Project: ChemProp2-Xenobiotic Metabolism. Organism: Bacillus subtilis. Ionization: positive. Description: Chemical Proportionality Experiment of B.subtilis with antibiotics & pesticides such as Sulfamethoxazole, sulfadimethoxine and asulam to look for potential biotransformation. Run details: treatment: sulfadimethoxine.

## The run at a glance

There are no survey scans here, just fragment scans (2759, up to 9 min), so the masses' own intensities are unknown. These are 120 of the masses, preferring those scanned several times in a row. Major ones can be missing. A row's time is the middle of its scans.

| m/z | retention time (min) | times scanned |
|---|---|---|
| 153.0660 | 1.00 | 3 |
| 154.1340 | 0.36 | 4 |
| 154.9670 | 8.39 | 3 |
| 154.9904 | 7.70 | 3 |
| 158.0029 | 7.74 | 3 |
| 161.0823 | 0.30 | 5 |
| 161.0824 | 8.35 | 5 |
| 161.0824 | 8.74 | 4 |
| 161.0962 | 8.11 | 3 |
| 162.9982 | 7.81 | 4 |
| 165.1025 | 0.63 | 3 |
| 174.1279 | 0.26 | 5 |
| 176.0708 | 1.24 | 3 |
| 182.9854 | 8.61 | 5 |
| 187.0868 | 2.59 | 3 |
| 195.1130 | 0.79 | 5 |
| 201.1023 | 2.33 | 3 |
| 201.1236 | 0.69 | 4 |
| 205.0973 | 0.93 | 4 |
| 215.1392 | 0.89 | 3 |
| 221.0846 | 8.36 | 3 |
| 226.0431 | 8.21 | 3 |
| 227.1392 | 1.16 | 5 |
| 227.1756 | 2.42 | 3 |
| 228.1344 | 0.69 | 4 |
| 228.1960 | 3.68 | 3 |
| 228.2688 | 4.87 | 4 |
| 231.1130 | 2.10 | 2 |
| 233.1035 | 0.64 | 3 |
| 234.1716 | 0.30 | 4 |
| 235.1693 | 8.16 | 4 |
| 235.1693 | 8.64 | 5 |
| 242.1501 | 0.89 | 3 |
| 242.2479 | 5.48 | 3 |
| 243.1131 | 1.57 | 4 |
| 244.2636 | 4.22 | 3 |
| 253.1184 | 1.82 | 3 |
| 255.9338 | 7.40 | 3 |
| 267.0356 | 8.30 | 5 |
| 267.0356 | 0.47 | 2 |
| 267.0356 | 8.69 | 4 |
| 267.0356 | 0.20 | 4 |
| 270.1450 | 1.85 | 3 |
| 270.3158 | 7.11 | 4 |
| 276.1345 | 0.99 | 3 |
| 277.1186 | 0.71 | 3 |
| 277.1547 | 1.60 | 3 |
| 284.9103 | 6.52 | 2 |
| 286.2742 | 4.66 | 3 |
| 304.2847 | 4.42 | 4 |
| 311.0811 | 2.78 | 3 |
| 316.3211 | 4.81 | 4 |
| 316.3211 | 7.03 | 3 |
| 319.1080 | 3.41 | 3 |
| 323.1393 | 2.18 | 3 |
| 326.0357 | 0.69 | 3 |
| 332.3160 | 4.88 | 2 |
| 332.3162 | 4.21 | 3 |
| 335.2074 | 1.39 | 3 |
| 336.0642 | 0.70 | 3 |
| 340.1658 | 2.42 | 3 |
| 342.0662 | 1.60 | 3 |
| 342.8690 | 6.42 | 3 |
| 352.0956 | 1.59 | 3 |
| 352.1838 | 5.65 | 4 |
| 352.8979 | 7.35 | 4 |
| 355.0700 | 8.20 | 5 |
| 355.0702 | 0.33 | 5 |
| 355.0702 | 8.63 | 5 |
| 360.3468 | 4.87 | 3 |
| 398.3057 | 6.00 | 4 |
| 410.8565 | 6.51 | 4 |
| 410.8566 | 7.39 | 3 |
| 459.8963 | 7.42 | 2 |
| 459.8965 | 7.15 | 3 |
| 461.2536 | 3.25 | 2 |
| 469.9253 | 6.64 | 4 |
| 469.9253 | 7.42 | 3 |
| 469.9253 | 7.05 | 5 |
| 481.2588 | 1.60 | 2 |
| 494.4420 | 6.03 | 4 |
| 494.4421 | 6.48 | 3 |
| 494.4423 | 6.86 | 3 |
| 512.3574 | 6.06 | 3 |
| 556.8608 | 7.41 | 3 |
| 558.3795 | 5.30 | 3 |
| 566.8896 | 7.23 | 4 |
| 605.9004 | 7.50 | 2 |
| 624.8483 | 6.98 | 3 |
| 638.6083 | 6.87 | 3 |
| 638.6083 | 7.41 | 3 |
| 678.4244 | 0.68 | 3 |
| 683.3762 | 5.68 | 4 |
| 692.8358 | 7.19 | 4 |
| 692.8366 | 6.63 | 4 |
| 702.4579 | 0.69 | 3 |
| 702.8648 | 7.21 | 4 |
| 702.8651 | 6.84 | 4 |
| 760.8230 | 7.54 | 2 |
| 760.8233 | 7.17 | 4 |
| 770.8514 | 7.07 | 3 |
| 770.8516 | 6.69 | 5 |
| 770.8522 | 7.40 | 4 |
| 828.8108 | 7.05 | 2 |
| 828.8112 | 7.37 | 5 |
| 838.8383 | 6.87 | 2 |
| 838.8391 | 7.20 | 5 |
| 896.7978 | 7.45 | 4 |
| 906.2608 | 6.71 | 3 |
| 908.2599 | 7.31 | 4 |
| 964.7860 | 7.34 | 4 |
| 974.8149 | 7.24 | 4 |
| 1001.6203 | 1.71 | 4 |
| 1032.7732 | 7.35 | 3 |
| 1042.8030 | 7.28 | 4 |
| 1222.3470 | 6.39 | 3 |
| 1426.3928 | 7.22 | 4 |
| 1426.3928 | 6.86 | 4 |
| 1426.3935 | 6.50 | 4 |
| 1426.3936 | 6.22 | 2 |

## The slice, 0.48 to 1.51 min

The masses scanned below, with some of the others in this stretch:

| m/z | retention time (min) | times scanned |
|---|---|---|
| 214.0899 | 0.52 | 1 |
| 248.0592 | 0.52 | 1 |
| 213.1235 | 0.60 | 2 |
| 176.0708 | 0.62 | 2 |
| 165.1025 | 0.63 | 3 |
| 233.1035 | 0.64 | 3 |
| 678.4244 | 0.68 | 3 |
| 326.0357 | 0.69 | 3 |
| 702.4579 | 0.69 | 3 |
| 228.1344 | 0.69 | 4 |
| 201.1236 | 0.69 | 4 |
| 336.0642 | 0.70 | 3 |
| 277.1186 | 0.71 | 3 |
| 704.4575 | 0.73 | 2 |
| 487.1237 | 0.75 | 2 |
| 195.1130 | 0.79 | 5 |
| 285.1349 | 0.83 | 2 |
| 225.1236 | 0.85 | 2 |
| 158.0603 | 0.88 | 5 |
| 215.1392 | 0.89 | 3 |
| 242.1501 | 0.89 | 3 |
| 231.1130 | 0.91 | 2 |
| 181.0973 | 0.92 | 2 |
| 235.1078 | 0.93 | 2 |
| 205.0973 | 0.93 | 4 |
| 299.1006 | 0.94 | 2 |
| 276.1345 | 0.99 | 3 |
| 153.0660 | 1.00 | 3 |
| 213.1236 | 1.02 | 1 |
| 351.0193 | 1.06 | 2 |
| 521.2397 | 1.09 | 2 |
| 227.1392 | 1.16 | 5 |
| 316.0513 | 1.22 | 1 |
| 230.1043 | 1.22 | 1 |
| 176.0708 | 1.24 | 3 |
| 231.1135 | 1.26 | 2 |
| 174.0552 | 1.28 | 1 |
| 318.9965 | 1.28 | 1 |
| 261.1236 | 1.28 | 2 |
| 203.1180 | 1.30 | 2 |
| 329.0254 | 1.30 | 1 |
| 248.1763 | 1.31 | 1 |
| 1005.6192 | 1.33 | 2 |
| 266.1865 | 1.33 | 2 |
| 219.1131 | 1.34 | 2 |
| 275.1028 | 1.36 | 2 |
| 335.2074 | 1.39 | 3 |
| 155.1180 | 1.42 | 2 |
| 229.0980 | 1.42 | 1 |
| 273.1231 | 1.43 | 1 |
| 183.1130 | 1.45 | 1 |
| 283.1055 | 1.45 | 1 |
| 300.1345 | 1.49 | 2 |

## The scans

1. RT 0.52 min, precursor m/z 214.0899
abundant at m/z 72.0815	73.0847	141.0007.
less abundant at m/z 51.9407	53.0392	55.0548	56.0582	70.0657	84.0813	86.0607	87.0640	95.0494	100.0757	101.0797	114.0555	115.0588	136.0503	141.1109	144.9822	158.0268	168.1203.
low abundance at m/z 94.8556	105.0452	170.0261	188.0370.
Best ion formula, uncertain: C10H16NO2S+. (p = 0.68).
Peak formulas, by exact mass: 53.0392 C4H5+ | 55.0548 C4H7+ | 70.0657 C4H8N+ | 72.0815 C4H10N+ | 84.0813 C5H10N+ | 86.0607 C4H8NO+ | 95.0494 C6H7O+ | 100.0757 C5H10NO+ | 114.0555 C5H8NO2+ | 115.0588 C6H11S+ (loss of C4H5NO2) | 141.0007 C6H5O2S+ (loss of C4H11N) | 158.0268 C6H8NO2S+ (loss of C4H8)

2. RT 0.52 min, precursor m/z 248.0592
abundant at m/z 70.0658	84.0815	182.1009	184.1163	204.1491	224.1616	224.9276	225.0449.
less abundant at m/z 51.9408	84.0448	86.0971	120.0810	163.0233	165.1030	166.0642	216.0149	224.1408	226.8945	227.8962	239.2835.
Fragments with one fitting formula: 120.0810 C8H10N+, 84.0448 C4H6NO+. Possible markers: 120.0810 (phenylalanine immonium), 84.0448 (glutamate or glutamine fragment). No confident formula. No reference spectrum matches.

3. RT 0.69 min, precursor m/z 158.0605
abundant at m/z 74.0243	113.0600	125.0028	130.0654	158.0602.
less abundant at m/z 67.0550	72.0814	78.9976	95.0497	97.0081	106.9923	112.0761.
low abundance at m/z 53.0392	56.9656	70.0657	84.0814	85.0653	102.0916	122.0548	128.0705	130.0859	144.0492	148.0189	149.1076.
Best ion formula, uncertain: C10H8NO+.

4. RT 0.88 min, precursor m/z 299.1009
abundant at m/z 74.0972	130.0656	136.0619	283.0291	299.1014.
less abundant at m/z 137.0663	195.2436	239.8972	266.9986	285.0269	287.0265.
Composition C14H16N2NaO4+; not identified further. This ion alone may not settle the call.

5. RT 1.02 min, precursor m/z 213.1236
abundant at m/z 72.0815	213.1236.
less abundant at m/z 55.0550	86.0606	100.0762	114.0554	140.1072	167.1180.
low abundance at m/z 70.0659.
C10H17N2O3+; most likely C10H16N2O3 as [M+H]+. No structure assigned. (p = 0.76). Likely class: Carboxylic acids and derivatives.
Peak formulas, by exact mass: 55.0550 C4H7+ | 72.0815 C4H10N+ | 86.0606 C4H8NO+ | 100.0762 C5H10NO+ | 114.0554 C5H8NO2+ (loss of C5H9NO) | 140.1072 C8H14NO+ (loss of C2H3NO2) | 167.1180 C9H15N2O+ (loss of CH2O2) | 213.1236 C10H17N2O3+ (precursor)
Structure candidates for C10H16N2O3 [M+H]+, most likely first: CC(C)C1NC(=O)C2C(O)CCN2C1=O: 0.18 | staphyloamide B, CC(C)C1NC(=O)C2(O)CCCN2C1=O: 0.11 | CC(C)C1NC(=O)C2CC(O)CN2C1=O: 0.10 | not listed: 0.61

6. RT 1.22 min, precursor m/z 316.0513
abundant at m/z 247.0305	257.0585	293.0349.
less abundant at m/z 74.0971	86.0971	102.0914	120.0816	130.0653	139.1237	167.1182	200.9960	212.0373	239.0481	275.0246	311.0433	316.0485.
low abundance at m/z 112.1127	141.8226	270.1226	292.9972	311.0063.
Likely iron adduct ion: FeC14H16N2O3+. (p = 0.58)

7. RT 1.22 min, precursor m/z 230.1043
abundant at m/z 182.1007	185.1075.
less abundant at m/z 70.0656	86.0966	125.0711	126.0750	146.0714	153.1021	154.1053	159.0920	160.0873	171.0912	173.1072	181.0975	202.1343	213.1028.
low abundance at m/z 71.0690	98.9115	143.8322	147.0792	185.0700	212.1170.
Composition C10H17N2O2S+; not identified further. What was isolated is the M+1 isotope of that ion.

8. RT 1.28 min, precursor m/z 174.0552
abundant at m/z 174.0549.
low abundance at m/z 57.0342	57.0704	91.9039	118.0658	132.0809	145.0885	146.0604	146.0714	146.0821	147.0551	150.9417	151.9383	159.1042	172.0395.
Composition C10H8NO2+; not identified further.

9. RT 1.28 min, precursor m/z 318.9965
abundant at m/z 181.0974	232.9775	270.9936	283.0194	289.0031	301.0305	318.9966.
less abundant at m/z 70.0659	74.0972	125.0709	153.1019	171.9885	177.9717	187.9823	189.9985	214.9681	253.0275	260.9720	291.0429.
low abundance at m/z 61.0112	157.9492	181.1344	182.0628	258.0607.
Losses from the precursor: HCl to 283.0194, CH4S to 270.9936. No confident formula. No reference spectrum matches.

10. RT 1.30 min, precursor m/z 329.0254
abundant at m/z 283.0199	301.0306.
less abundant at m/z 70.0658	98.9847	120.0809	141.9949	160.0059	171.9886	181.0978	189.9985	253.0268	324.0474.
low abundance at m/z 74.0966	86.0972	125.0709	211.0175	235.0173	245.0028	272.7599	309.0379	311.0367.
Losses from the precursor: CO to 301.0306, CH2O2 to 283.0199. Fragments with one fitting formula: 120.0809 C8H10N+. Possible markers: 120.0809 (phenylalanine immonium). No confident formula. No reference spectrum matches.

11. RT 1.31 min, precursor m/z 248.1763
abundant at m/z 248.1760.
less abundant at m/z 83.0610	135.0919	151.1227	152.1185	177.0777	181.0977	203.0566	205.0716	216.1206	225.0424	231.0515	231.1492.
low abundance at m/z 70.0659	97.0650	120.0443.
Losses from the precursor: NH3 to 231.1492. Fragments with one fitting formula: 152.1185 C8H14N3+, 135.0919 C8H11N2+, 120.0443 C7H6NO+, 97.0650 C6H9O+, 83.0610 C4H7N2+. No confident formula. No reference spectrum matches.

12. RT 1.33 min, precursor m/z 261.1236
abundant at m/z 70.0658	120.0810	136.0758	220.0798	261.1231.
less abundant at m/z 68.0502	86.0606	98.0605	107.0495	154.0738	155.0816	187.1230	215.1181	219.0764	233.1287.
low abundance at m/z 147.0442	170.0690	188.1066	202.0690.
Likely cyclo(tyrosyl-prolyl), O=C1NC(Cc2ccc(O)cc2)C(=O)N2CCCC12 or a close isomer (C14H16N2O3, [M+H]+). (p = 0.87). Likely class: Carboxylic acids and derivatives.
Peak formulas, by exact mass: 68.0502 C4H6N+ | 70.0658 C4H8N+ | 86.0606 C4H8NO+ | 98.0605 C5H8NO+ | 107.0495 C7H7O+ | 120.0810 C8H10N+ | 136.0758 C8H10NO+ | 147.0442 C9H7O2+ | 155.0816 C7H11N2O2+ | 187.1230 C12H15N2+ (loss of C2H2O3) | 215.1181 C13H15N2O+ (loss of CH2O2) | 219.0764 C11H11N2O3+ (loss of C3H6) | 233.1287 C13H17N2O2+ (loss of CO) | 261.1231 C14H17N2O3+ (precursor)

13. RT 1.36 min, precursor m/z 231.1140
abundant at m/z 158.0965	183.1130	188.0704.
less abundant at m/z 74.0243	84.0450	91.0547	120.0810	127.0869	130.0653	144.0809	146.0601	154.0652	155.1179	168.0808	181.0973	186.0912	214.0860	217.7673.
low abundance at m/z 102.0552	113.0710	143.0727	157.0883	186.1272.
Fragments with one fitting formula: 158.0965 C11H12N+, 155.1179 C8H15N2O+, 146.0601 C9H8NO+, 144.0809 C10H10N+, 130.0653 C9H8N+, 120.0810 C8H10N+, 91.0547 C7H7+, 84.0450 C4H6NO+. Possible markers: 130.0653 (indole methylene), 120.0810 (phenylalanine immonium). No confident formula. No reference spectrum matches.

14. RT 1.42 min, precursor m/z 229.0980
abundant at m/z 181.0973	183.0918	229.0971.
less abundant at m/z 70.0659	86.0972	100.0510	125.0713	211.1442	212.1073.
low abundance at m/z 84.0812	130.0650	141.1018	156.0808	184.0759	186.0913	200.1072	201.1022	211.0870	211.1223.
C13H13N2O2+; most likely C13H12N2O2 as [M+H]+. No structure assigned.

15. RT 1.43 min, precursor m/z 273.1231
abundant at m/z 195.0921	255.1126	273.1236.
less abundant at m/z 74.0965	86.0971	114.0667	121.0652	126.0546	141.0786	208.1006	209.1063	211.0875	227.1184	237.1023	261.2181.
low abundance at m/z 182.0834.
Best ion formula, uncertain: C15H17N2O3+. (p = 0.61).
Peak formulas, by exact mass: 86.0971 C5H12N+ | 121.0652 C8H9O+ | 126.0546 C6H8NO2+ | 195.0921 C13H11N2+ (loss of C2H6O3) | 211.0875 C13H11N2O+ (loss of C2H6O2) | 227.1184 C14H15N2O+ (loss of CH2O2) | 237.1023 C15H13N2O+ (loss of 2 H2O) | 255.1126 C15H15N2O2+ (loss of H2O) | 273.1236 C15H17N2O3+ (precursor)
Structure candidates for C15H16N2O3 [M+H]+, most likely first: 4-(9H-Pyrido[3,4-b]indol-1-yl)-1,2,4-butanetriol, OCC(O)CC(O)c1nccc2c1[nH]c1ccccc12: 0.41 | not listed: 0.59

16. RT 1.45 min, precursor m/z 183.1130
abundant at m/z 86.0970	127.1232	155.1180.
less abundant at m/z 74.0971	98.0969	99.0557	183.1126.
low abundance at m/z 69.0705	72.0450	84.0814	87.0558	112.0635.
Composition C9H15N2O2+; not identified further. (p = 0.97). Likely class: Carboxylic acids and derivatives.
Peak formulas, by exact mass: 74.0971 C4H12N+ | 84.0814 C5H10N+ (loss of C4H5NO2) | 86.0970 C5H12N+ (loss of C4H3NO2) | 98.0969 C6H12N+ (loss of C3H3NO2) | 99.0557 C4H7N2O+ (loss of C5H8O) | 127.1232 C7H15N2+ (loss of C2O2) | 155.1180 C8H15N2O+ (loss of CO) | 183.1126 C9H15N2O2+ (precursor)
Structure candidates for C9H14N2O2 [M+H]+, most likely first: Cyclo(dehydroala-Leu), C=C1NC(=O)C(CC(C)C)NC1=O: 0.22 | Cyclo-(dehydroAla-Ile), C=C1NC(=O)C(C(C)CC)NC1=O: 0.04 | not listed: 0.74

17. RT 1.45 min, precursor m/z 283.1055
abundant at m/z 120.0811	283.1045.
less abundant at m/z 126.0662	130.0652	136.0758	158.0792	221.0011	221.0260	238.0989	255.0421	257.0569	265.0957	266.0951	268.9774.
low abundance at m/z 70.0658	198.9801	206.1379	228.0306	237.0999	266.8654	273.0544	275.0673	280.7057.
Likely cyclo(tyrosyl-prolyl), O=C1NC(Cc2ccc(O)cc2)C(=O)N2CCCC12 or a close isomer (C14H16N2O3, [M+Na]+). (p = 0.87). Likely class: Carboxylic acids and derivatives. This ion alone may not settle the call.
Peak formulas, by exact mass: 70.0658 C4H8N+ | 120.0811 C8H10N+ | 130.0652 C9H8N+ | 136.0758 C8H10NO+ | 237.0999 C13H14N2NaO+ (loss of CH2O2) | 265.0957 C14H14N2NaO2+ (loss of H2O) | 283.1045 C14H16N2NaO3+ (precursor)

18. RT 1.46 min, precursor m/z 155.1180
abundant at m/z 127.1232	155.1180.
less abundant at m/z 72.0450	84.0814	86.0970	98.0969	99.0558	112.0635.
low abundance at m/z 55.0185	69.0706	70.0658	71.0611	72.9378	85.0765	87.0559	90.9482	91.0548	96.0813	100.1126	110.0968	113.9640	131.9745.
C8H15N2O+; most likely C8H14N2O as [M+H]+. No structure assigned. (p = 0.75).
Peak formulas, by exact mass: 69.0706 C5H9+ (loss of C3H6N2O) | 70.0658 C4H8N+ (loss of C4H7NO) | 71.0611 C3H7N2+ (loss of C5H8O) | 72.0450 C3H6NO+ (loss of C5H9N) | 84.0814 C5H10N+ (loss of C3H5NO) | 86.0970 C5H12N+ (loss of C3H3NO) | 87.0559 C3H7N2O+ (loss of C5H8) | 91.0548 C7H7+ | 96.0813 C6H10N+ (loss of C2H5NO) | 98.0969 C6H12N+ (loss of C2H3NO) | 99.0558 C4H7N2O+ (loss of C4H8) | 100.1126 C6H14N+ (loss of C2HNO) | 110.0968 C7H12N+ (loss of CH3NO) | 127.1232 C7H15N2+ (loss of CO) | 155.1180 C8H15N2O+ (precursor)

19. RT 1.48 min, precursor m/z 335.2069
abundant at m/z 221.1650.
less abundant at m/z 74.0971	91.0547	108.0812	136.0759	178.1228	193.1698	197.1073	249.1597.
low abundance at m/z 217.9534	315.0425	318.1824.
Best ion formula, uncertain: C17H27N4O3+. (p = 0.76).
Peak formulas, by exact mass: 74.0971 C4H12N+ | 91.0547 C7H7+ | 108.0812 C7H10N+ | 136.0759 C8H10NO+ | 178.1228 C11H16NO+ | 193.1698 C12H21N2+ | 221.1650 C13H21N2O+ | 249.1597 C14H21N2O2+ (loss of C3H6N2O) | 318.1824 C17H24N3O3+ (loss of NH3)

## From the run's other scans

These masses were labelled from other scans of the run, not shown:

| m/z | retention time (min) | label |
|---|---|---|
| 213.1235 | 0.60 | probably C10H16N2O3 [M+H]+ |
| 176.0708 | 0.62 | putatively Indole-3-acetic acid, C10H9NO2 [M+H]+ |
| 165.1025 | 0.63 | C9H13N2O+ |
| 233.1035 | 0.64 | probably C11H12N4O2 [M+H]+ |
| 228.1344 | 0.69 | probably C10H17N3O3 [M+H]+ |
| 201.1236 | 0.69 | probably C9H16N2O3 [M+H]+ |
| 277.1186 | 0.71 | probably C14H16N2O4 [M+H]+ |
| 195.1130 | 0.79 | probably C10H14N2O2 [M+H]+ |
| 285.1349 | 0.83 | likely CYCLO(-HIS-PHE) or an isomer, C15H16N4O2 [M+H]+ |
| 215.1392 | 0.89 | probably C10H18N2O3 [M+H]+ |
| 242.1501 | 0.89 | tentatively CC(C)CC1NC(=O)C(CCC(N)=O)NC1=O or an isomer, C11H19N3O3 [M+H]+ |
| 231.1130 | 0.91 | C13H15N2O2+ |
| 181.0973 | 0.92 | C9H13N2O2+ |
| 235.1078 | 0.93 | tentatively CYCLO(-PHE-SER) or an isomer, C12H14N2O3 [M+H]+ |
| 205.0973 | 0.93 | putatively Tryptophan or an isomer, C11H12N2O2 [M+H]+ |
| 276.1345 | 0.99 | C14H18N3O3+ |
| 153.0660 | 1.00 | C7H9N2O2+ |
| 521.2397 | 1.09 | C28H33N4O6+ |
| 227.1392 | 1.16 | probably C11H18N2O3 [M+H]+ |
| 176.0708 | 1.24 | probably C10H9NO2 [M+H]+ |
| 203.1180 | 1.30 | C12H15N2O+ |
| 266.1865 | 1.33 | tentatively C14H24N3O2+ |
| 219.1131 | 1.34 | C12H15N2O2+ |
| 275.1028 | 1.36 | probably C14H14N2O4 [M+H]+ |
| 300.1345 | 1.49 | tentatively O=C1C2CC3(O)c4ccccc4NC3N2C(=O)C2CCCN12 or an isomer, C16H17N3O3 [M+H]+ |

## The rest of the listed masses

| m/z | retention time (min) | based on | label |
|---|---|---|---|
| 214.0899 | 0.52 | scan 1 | tentatively C10H16NO2S+ |
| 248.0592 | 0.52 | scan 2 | no label |
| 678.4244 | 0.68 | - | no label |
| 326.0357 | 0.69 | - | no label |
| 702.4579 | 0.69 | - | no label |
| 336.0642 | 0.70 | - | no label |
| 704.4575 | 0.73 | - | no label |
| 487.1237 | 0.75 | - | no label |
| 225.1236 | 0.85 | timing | probably [M+H-NH3]+ of the molecule that gives 242.1501 (tentatively CC(C)CC1NC(=O)C(CCC(N)=O)NC1=O or an isomer) |
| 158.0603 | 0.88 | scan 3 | tentatively C10H8NO+ |
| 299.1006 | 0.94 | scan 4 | probably C14H16N2NaO4+ |
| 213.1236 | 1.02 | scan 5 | probably C10H16N2O3 [M+H]+ |
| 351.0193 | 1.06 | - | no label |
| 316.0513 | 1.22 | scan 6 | probably an iron adduct ion |
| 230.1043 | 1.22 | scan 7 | perhaps an isotope peak of C10H17N2O2S+ |
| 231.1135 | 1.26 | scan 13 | no label |
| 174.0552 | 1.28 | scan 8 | probably C10H8NO2+ |
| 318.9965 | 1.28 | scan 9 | no label |
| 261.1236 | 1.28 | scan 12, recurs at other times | likely cyclo(tyrosyl-prolyl) or an isomer, C14H16N2O3 [M+H]+ (perhaps background, or a peak's tail) |
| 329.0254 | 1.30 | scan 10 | no label |
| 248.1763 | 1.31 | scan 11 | no label |
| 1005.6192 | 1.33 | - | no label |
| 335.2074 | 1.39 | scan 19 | tentatively C17H27N4O3+ |
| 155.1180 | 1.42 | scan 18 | probably C8H14N2O [M+H]+ |
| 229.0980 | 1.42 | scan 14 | probably C13H12N2O2 [M+H]+ |
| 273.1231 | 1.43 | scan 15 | tentatively C15H17N2O3+ |
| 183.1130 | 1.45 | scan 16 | C9H15N2O2+ |
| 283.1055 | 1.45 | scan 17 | likely cyclo(tyrosyl-prolyl) or an isomer, C14H16N2O3 [M+Na]+ |

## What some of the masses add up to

- At 0.89 min, 2 masses probably come from one molecule, tentatively CC(C)CC1NC(=O)C(CCC(N)=O)NC1=O or an isomer (C11H19N3O3): 242.1501 [M+H]+ and 225.1236 [M+H-NH3]+.